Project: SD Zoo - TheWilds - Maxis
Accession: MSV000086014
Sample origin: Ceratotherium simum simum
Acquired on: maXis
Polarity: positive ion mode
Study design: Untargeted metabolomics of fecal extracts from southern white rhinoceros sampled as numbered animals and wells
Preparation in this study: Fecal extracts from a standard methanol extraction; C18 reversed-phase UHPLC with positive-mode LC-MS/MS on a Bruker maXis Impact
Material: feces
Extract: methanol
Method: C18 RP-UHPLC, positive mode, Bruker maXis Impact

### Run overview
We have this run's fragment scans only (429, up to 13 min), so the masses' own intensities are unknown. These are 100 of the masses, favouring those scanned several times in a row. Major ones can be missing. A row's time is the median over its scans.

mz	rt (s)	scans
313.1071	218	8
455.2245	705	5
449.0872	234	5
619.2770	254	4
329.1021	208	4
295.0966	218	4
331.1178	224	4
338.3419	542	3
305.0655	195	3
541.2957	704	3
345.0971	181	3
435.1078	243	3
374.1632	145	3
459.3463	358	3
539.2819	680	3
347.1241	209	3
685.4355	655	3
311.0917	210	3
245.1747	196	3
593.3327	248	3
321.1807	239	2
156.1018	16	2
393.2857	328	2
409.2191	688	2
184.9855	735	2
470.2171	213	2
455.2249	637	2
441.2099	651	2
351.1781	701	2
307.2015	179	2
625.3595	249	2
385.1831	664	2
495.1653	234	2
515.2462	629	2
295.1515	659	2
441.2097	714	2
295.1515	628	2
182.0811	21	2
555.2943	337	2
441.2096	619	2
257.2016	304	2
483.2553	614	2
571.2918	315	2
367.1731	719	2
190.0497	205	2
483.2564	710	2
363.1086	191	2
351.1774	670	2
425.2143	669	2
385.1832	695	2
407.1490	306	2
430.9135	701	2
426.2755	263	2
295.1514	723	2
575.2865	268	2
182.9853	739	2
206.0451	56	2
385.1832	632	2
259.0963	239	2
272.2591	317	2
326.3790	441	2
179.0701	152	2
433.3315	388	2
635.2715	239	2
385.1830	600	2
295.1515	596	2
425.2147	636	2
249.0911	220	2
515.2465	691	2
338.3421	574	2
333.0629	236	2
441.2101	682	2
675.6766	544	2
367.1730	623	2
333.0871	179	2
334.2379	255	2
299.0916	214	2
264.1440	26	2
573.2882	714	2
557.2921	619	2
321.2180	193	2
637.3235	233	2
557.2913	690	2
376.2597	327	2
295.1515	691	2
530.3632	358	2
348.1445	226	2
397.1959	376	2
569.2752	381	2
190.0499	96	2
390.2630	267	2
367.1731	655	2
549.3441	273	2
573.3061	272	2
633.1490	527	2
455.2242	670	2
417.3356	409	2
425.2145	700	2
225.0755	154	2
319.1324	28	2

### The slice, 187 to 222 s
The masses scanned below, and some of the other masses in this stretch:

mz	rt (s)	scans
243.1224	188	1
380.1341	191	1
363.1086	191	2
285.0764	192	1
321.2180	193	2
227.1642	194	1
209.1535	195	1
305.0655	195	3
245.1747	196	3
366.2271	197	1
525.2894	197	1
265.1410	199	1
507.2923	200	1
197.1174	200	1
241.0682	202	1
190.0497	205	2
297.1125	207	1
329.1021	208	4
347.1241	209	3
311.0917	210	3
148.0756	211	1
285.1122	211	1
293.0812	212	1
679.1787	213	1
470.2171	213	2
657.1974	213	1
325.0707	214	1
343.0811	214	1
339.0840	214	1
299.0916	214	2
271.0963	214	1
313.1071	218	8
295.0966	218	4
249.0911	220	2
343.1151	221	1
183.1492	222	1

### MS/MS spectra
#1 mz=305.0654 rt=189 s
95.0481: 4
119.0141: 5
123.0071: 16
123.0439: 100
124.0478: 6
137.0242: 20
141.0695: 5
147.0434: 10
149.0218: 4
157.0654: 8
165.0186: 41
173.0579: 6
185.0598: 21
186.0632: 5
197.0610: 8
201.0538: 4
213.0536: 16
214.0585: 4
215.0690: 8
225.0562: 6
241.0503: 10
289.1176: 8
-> C15H13O7+; most likely C15H12O7 as [M+H]+. No structure assigned. Estimated probability 0.95.
Peak assignments: 241.0503 C14H9O4+ (loss of CH2O2 + H2O); 201.0538 C12H9O3+ (loss of C3H4O4); 185.0598 C12H9O2+ (loss of C3H4O5); 165.0186 C8H5O4+ (loss of C7H8O3); 157.0654 C11H9O+ (loss of C4H4O6); 147.0434 C9H7O2+ (loss of C6H6O5); 141.0695 C11H9+ (loss of C4H4O7); 137.0242 C7H5O3+ (loss of C8H8O4)

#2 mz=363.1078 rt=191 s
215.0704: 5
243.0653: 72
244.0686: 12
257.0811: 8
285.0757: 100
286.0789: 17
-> C18H19O8+; most likely C18H18O8 as [M+H]+. No structure assigned. Estimated probability 0.86.
Peak assignments: 285.0757 C16H13O5+ (loss of C2H6O3); 257.0811 C15H13O4+ (loss of C3H6O4); 243.0653 C14H11O4+ (loss of C4H8O4); 215.0704 C13H11O3+ (loss of C5H8O5)

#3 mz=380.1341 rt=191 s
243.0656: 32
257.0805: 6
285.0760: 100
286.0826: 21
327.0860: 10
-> Appears at about the same time as scan 2, and together they fit one molecule, C18H18O8, as [M+H]+ there and [M+NH4]+ here. That would make the ion C18H22NO8+.
Peak assignments: 327.0860 C18H15O6+ (loss of 2 H2O + NH3); 286.0826 C16H14O5+•; 285.0760 C16H13O5+; 257.0805 C15H13O4+ (loss of C3H9NO4); 243.0656 C14H11O4+ (loss of C4H11NO4)

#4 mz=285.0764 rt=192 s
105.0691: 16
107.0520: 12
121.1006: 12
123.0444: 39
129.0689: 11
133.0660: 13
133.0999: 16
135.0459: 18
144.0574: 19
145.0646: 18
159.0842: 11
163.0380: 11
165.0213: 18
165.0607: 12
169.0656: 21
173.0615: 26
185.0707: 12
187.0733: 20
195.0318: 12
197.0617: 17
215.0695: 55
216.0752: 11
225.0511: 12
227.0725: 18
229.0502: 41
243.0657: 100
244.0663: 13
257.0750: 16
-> Best ion formula, uncertain: C16H13O5+.

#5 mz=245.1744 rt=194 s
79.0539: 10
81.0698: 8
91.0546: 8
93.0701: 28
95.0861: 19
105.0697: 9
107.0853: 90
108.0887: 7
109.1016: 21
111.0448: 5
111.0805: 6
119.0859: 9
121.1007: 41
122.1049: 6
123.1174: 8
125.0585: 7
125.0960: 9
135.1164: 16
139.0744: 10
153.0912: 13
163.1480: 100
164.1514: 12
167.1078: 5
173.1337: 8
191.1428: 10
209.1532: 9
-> C13H25O4+; most likely C13H24O4 as [M+H]+. No structure assigned. Estimated probability 0.95.
Peak assignments: 209.1532 C13H21O2+ (loss of 2 H2O); 191.1428 C13H19O+ (loss of 3 H2O); 167.1078 C10H15O2+; 163.1480 C12H19+; 135.1164 C10H15+; 125.0960 C8H13O+ (loss of C5H12O3); 123.1174 C9H15+ (loss of C4H10O4); 121.1007 C9H13+; 119.0859 C9H11+; 111.0805 C7H11O+ (loss of C6H14O3); 111.0448 C6H7O2+; 109.1016 C8H13+ (loss of C5H12O4); 107.0853 C8H11+; 105.0697 C8H9+; 95.0861 C7H11+ (loss of C6H14O4); 93.0701 C7H9+; 91.0546 C7H7+; 81.0698 C6H9+ (loss of C7H16O4); 79.0539 C6H7+

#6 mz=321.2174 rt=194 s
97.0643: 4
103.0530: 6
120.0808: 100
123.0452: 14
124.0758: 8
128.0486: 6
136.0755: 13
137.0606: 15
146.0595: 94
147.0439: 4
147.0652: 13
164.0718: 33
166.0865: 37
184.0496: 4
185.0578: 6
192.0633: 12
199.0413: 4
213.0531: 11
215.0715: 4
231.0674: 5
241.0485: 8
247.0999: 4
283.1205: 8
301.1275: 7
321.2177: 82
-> C18H29N2O3+; most likely C18H28N2O3 as [M+H]+. No structure assigned. This scan alone may not settle the call. Estimated probability 0.78.
Peak assignments: 321.2177 C18H29N2O3+ (precursor); 166.0865 C9H12NO2+ (loss of C9H17NO); 147.0439 C9H7O2+ (loss of C9H22N2O); 146.0595 C9H8NO+ (loss of C9H21NO2); 137.0606 C8H9O2+ (loss of C10H20N2O); 136.0755 C8H10NO+ (loss of C10H19NO2); 128.0486 C9H6N+; 124.0758 C7H10NO+ (loss of C11H19NO2); 120.0808 C8H10N+; 97.0643 C6H9O+

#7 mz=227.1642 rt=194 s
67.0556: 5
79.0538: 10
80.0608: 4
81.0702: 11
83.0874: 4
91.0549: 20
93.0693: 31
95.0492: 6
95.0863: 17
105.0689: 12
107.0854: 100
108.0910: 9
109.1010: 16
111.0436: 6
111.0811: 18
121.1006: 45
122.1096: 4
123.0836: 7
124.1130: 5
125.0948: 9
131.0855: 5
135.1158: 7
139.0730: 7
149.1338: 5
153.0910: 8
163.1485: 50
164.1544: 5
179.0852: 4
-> Comes out with scan 5, and together they fit one molecule, C13H24O4, as [M+H]+ there and [M+H-H2O]+ here. The ion is then C13H23O3+.
Peak assignments: 163.1485 C12H19+ (loss of CH2O2 + H2O); 153.0910 C9H13O2+ (loss of C4H10O); 131.0855 C10H11+; 121.1006 C9H13+ (loss of C4H10O3); 111.0811 C7H11O+ (loss of C6H12O2); 111.0436 C6H7O2+ (loss of C7H16O); 109.1010 C8H13+ (loss of C5H10O3); 107.0854 C8H11+ (loss of C5H12O3); 105.0689 C8H9+; 95.0863 C7H11+ (loss of C6H12O3); 95.0492 C6H7O+ (loss of C7H16O2); 93.0693 C7H9+ (loss of C6H14O3); 91.0549 C7H7+; 81.0702 C6H9+ (loss of C7H14O3); 79.0538 C6H7+ (loss of C7H16O3)

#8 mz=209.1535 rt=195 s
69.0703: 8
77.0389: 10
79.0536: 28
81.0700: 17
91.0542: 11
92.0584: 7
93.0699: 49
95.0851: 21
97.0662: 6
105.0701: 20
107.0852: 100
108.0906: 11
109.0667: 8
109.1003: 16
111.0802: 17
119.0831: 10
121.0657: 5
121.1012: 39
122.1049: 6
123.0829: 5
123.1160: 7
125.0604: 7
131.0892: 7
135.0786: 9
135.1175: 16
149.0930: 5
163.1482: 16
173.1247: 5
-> Appears at about the same time as scan 5, and the two masses fit one molecule, C13H24O4, as [M+H]+ there and [M+H-2H2O]+ here. So this ion is probably C13H21O2+.
Peak assignments: 163.1482 C12H19+ (loss of CH2O2); 135.1175 C10H15+ (loss of C3H6O2); 125.0604 C7H9O2+ (loss of C6H12); 123.1160 C9H15+ (loss of C4H6O2); 121.1012 C9H13+ (loss of C4H8O2); 121.0657 C8H9O+ (loss of C5H12O); 111.0802 C7H11O+ (loss of C6H10O); 109.1003 C8H13+ (loss of C5H8O2); 107.0852 C8H11+ (loss of C5H10O2); 105.0701 C8H9+ (loss of C5H12O2); 95.0851 C7H11+ (loss of C6H10O2); 93.0699 C7H9+ (loss of C6H12O2); 91.0542 C7H7+ (loss of C6H14O2); 81.0700 C6H9+ (loss of C7H12O2); 79.0536 C6H7+ (loss of C7H14O2); 77.0389 C6H5+ (loss of C7H16O2); 69.0703 C5H9+ (loss of C8H12O2)

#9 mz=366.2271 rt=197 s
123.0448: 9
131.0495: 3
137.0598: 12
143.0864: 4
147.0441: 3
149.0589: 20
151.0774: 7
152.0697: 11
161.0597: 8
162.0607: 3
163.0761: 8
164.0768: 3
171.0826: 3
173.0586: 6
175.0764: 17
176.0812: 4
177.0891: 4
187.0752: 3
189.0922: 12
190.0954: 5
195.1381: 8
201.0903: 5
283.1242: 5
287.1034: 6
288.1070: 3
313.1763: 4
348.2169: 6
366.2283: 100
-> Ion formula C20H32NO5+; adduct and structure open. This scan alone may not settle the call. Estimated probability 0.91.
Peak assignments: 366.2283 C20H32NO5+ (precursor); 348.2169 C20H30NO4+ (loss of H2O); 201.0903 C13H13O2+; 195.1381 C12H19O2+ (loss of C8H13NO3); 187.0752 C12H11O2+; 175.0764 C11H11O2+ (loss of C9H21NO3); 163.0761 C10H11O2+; 161.0597 C10H9O2+; 152.0697 C8H10NO2+; 149.0589 C9H9O2+; 147.0441 C9H7O2+; 143.0864 C11H11+; 137.0598 C8H9O2+; 131.0495 C9H7O+

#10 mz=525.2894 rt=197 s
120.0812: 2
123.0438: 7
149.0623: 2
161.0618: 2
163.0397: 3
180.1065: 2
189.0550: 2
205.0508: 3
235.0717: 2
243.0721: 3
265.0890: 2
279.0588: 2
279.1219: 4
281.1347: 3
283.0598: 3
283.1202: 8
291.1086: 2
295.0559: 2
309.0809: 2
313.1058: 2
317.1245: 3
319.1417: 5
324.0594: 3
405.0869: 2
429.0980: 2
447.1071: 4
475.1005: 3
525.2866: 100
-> Low-mass fragments fit 120.0812 C8H10N+. Often a marker: 120.0812 (phenylalanine immonium); isomers are possible. No formula scored well. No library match.

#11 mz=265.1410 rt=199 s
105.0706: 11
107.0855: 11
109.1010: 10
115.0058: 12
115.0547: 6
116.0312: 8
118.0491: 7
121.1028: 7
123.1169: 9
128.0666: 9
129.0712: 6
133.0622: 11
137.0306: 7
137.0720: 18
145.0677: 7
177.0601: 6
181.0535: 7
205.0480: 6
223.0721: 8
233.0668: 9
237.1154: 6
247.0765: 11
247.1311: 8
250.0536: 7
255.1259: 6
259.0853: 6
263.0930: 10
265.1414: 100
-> Best ion formula, uncertain: C13H22NaO4+. This scan alone may not settle the call.

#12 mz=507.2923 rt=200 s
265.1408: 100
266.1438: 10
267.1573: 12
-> Best ion formula, uncertain: C26H44NaO8+. Estimated probability 0.77.
Peak assignments: 267.1573 C13H24NaO4+; 265.1408 C13H22NaO4+

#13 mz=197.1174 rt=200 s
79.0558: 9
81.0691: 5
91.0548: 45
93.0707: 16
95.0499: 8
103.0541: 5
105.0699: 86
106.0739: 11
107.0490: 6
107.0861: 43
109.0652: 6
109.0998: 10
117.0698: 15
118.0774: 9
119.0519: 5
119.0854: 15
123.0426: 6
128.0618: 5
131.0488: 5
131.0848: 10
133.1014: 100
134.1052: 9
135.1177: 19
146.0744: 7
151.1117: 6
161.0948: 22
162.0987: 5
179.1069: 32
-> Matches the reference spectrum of Loliolide. Formula C11H16O3, ion [M+H]+, structure CC1(C)CC(O)CC2(C)OC(=O)C=C12. Regioisomers cannot be ruled out by MS2.
Peak assignments: 179.1069 C11H15O2+ (loss of H2O); 151.1117 C10H15O+ (loss of CH2O2); 135.1177 C10H15+ (loss of CH2O3); 133.1014 C10H13+ (loss of CH2O2 + H2O); 131.0848 C10H11+; 131.0488 C9H7O+; 119.0854 C9H11+ (loss of C2H6O3); 117.0698 C9H9+; 109.0652 C7H9O+ (loss of C4H8O2); 107.0861 C8H11+ (loss of C3H6O3); 107.0490 C7H7O+ (loss of C4H10O2); 105.0699 C8H9+ (loss of C3H8O3); 103.0541 C8H7+; 95.0499 C6H7O+ (loss of C5H10O2); 93.0707 C7H9+ (loss of C4H8O3); 91.0548 C7H7+ (loss of C4H10O3); 81.0691 C6H9+ (loss of C5H8O3)

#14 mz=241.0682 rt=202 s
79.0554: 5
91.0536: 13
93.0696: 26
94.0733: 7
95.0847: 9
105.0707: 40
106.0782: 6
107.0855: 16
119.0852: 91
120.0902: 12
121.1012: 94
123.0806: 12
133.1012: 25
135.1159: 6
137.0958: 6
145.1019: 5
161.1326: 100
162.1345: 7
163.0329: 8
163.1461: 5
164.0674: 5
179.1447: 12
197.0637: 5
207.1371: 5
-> No formula scored well. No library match.

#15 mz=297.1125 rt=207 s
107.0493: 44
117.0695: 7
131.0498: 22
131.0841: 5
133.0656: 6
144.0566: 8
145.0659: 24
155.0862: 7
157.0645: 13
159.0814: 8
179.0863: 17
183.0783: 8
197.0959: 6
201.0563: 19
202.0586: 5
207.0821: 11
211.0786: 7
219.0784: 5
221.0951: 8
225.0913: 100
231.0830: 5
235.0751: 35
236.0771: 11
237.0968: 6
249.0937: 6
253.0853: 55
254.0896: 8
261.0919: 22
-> Ion formula C18H17O4+; adduct and structure open. Estimated probability 1.00.
Peak assignments: 261.0919 C18H13O2+ (loss of 2 H2O); 253.0853 C16H13O3+ (loss of C2H4O); 235.0751 C16H11O2+ (loss of C2H6O2); 225.0913 C15H13O2+ (loss of C3H4O2); 197.0959 C14H13O+ (loss of C4H4O3); 179.0863 C14H11+ (loss of C4H6O4); 159.0814 C11H11O+ (loss of C7H6O3); 157.0645 C11H9O+ (loss of C7H8O3); 155.0862 C12H11+ (loss of C6H6O4); 133.0656 C9H9O+ (loss of C9H8O3); 131.0498 C9H7O+ (loss of C9H10O3); 117.0695 C9H9+ (loss of C9H8O4); 107.0493 C7H7O+ (loss of C11H10O3)

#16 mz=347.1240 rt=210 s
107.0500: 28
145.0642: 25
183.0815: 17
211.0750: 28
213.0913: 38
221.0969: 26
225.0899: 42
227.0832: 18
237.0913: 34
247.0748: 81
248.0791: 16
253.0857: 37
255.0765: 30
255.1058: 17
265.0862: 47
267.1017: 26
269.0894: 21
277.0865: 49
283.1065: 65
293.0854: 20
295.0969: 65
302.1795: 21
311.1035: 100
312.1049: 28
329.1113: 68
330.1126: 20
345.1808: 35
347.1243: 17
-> Ion formula C17H19N2O6+; adduct and structure open. This scan alone may not settle the call.

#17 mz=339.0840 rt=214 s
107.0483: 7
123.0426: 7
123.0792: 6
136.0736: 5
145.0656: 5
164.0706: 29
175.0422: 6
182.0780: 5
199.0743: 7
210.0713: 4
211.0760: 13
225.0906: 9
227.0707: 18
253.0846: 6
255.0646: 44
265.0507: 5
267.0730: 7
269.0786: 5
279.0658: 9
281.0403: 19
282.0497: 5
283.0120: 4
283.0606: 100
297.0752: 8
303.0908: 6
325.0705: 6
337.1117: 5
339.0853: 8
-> C17H16NaO6+; most likely C17H16O6 as [M+Na]+. No structure assigned. This ion alone may not settle the call. Estimated probability 0.89.
Peak assignments: 339.0853 C17H16NaO6+ (precursor); 297.0752 C17H13O5+; 283.0606 C16H11O5+; 279.0658 C17H11O4+; 269.0786 C14H14NaO4+ (loss of C3H2O2); 265.0507 C16H9O4+; 255.0646 C15H11O4+ (loss of C2H5NaO2); 253.0846 C14H14NaO3+ (loss of C3H2O3); 227.0707 C14H11O3+ (loss of C3H5NaO3); 225.0906 C15H13O2+ (loss of C2H3NaO4); 211.0760 C14H11O2+ (loss of C3H5NaO4); 145.0656 C10H9O+ (loss of C7H7NaO5); 107.0483 C7H7O+

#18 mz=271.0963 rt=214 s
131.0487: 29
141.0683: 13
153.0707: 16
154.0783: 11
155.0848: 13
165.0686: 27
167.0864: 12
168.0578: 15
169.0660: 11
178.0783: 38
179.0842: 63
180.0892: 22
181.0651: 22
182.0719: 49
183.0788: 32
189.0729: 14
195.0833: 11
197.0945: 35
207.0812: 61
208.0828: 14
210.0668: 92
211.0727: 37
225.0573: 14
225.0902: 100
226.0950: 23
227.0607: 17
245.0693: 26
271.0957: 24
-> C16H15O4+; most likely C16H14O4 as [M+H]+. No structure assigned. Estimated probability 0.89.
Peak assignments: 271.0957 C16H15O4+ (precursor); 225.0902 C15H13O2+ (loss of CH2O2); 210.0668 C14H10O2+•; 207.0812 C15H11O+ (loss of CH2O2 + H2O); 182.0719 C13H10O+•; 181.0651 C13H9O+ (loss of C3H6O3); 178.0783 C14H10+•; 168.0578 C12H8O+•; 167.0864 C13H11+ (loss of C3H4O4); 155.0848 C12H11+ (loss of C4H4O4); 154.0783 C12H10+•; 153.0707 C12H9+ (loss of C4H6O4); 131.0487 C9H7O+ (loss of C7H8O3)

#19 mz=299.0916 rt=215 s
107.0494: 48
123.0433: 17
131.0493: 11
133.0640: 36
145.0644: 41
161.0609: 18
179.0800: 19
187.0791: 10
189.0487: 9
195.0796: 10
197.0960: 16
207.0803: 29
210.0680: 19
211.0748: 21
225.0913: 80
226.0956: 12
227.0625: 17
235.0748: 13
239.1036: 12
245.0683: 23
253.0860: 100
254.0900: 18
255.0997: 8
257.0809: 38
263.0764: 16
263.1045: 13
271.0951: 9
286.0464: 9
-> C17H15O5+; most likely C17H14O5 as [M+H]+. No structure assigned. Estimated probability 0.70.
Chance of each structure for C17H14O5 [M+H]+: Eutypoid D, O=C1OCC(Cc2ccc(O)cc2)=C1c1cc(O)cc(O)c1 19%; O=C1C=C(c2ccc(O)cc2O)C(Cc2ccc(O)cc2)O1 8%; O=C1OC(Cc2ccc(O)cc2)C(c2ccc(O)cc2)=C1O 5%; O=C1OCC(Cc2cc(O)cc(O)c2)=C1c1ccc(O)cc1 5%; Ornatipolide, O=C1Cc2ccc(cc2)Oc2cc(ccc2O)CCOC1=O 4%; none of these 59%
Peak assignments: 257.0809 C15H13O4+ (loss of C2H2O); 253.0860 C16H13O3+ (loss of CH2O2); 235.0748 C16H11O2+ (loss of CH2O2 + H2O); 225.0913 C15H13O2+ (loss of C2H2O3); 211.0748 C14H11O2+ (loss of C3H4O3); 210.0680 C14H10O2+•; 207.0803 C15H11O+ (loss of C2H4O4); 197.0960 C14H13O+ (loss of C3H2O4); 195.0796 C14H11O+ (loss of C3H4O4); 145.0644 C10H9O+ (loss of C7H6O4); 133.0640 C9H9O+ (loss of C8H6O4); 131.0493 C9H7O+ (loss of C8H8O4); 107.0494 C7H7O+ (loss of C10H8O4)

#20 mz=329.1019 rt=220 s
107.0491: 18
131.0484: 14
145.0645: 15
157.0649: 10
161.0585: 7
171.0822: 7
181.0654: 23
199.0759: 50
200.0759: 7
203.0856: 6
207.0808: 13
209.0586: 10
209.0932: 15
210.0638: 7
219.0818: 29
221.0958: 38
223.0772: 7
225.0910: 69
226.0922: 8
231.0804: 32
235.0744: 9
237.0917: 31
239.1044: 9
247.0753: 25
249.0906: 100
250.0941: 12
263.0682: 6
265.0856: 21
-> C18H17O6+; most likely C18H16O6 as [M+H]+. No structure assigned. Estimated probability 0.91.
Peak assignments: 265.0856 C17H13O3+ (loss of CH2O2 + H2O); 249.0906 C17H13O2+ (loss of CH4O4); 247.0753 C17H11O2+; 237.0917 C16H13O2+ (loss of C2H4O4); 231.0804 C17H11O+; 225.0910 C15H13O2+ (loss of C3H4O4); 221.0958 C16H13O+ (loss of C2H4O5); 207.0808 C15H11O+ (loss of C3H6O5); 203.0856 C16H11+ (loss of C2H6O6); 199.0759 C13H11O2+ (loss of C5H6O4); 181.0654 C13H9O+ (loss of C5H8O5); 157.0649 C11H9O+ (loss of C7H8O5); 145.0645 C10H9O+ (loss of C8H8O5); 131.0484 C9H7O+ (loss of C9H10O5); 107.0491 C7H7O+

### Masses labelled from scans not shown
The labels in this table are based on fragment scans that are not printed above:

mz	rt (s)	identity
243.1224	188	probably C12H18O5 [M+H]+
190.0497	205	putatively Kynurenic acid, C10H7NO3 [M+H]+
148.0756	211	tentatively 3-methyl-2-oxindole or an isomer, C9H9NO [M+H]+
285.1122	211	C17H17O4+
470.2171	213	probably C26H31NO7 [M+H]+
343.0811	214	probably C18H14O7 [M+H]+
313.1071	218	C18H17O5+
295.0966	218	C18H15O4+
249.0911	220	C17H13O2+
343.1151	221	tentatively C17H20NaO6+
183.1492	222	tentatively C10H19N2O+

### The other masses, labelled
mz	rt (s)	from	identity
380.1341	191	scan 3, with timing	probably [M+NH4]+ of the molecule that gives 363.1086 (C18H18O8)
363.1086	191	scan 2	probably C18H18O8 [M+H]+
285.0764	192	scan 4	tentatively C16H13O5+
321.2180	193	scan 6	probably C18H28N2O3 [M+H]+
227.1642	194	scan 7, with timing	probably [M+H-H2O]+ of the molecule that gives 245.1747 (C13H24O4)
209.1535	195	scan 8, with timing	probably [M+H-2H2O]+ of the molecule that gives 245.1747 (C13H24O4)
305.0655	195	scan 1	probably C15H12O7 [M+H]+
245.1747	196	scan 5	probably C13H24O4 [M+H]+
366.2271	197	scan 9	probably C20H32NO5+
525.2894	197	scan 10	unknown
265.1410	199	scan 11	tentatively C13H22NaO4+
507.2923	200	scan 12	tentatively C26H44NaO8+
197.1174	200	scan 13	putatively Loliolide, C11H16O3 [M+H]+
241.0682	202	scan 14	unknown
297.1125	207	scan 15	C18H17O4+
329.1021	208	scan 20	probably C18H16O6 [M+H]+
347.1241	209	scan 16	probably C17H19N2O6+
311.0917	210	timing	probably [M+H-H2O]+ of the molecule that gives 329.1021 (C18H16O6)
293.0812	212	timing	probably [M+H-2H2O]+ of the molecule that gives 329.1021 (C18H16O6)
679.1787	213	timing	probably [2M+Na]+ of the molecule that gives 329.1021 (C18H16O6)
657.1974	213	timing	probably [2M+H]+ of the molecule that gives 329.1021 (C18H16O6)
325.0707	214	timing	probably [M+H-H2O]+ of the molecule that gives 343.0811 (C18H14O7)
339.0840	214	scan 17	probably C17H16O6 [M+Na]+
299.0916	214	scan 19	probably C17H14O5 [M+H]+
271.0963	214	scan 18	probably C16H14O4 [M+H]+

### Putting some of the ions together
- At 191 s, 2 masses probably come from one molecule, C18H18O8: 363.1086 [M+H]+ and 380.1341 [M+NH4]+.
- At 196 s, 3 masses probably come from one molecule, C13H24O4: 245.1747 [M+H]+, 227.1642 [M+H-H2O]+ and 209.1535 [M+H-2H2O]+.
- At 208 s, 5 masses probably come from one molecule, C18H16O6: 329.1021 [M+H]+, 311.0917 [M+H-H2O]+, 293.0812 [M+H-2H2O]+, 657.1974 [2M+H]+ and 679.1787 [2M+Na]+.
- At 214 s, 2 masses probably come from one molecule, C18H14O7: 343.0811 [M+H]+ and 325.0707 [M+H-H2O]+.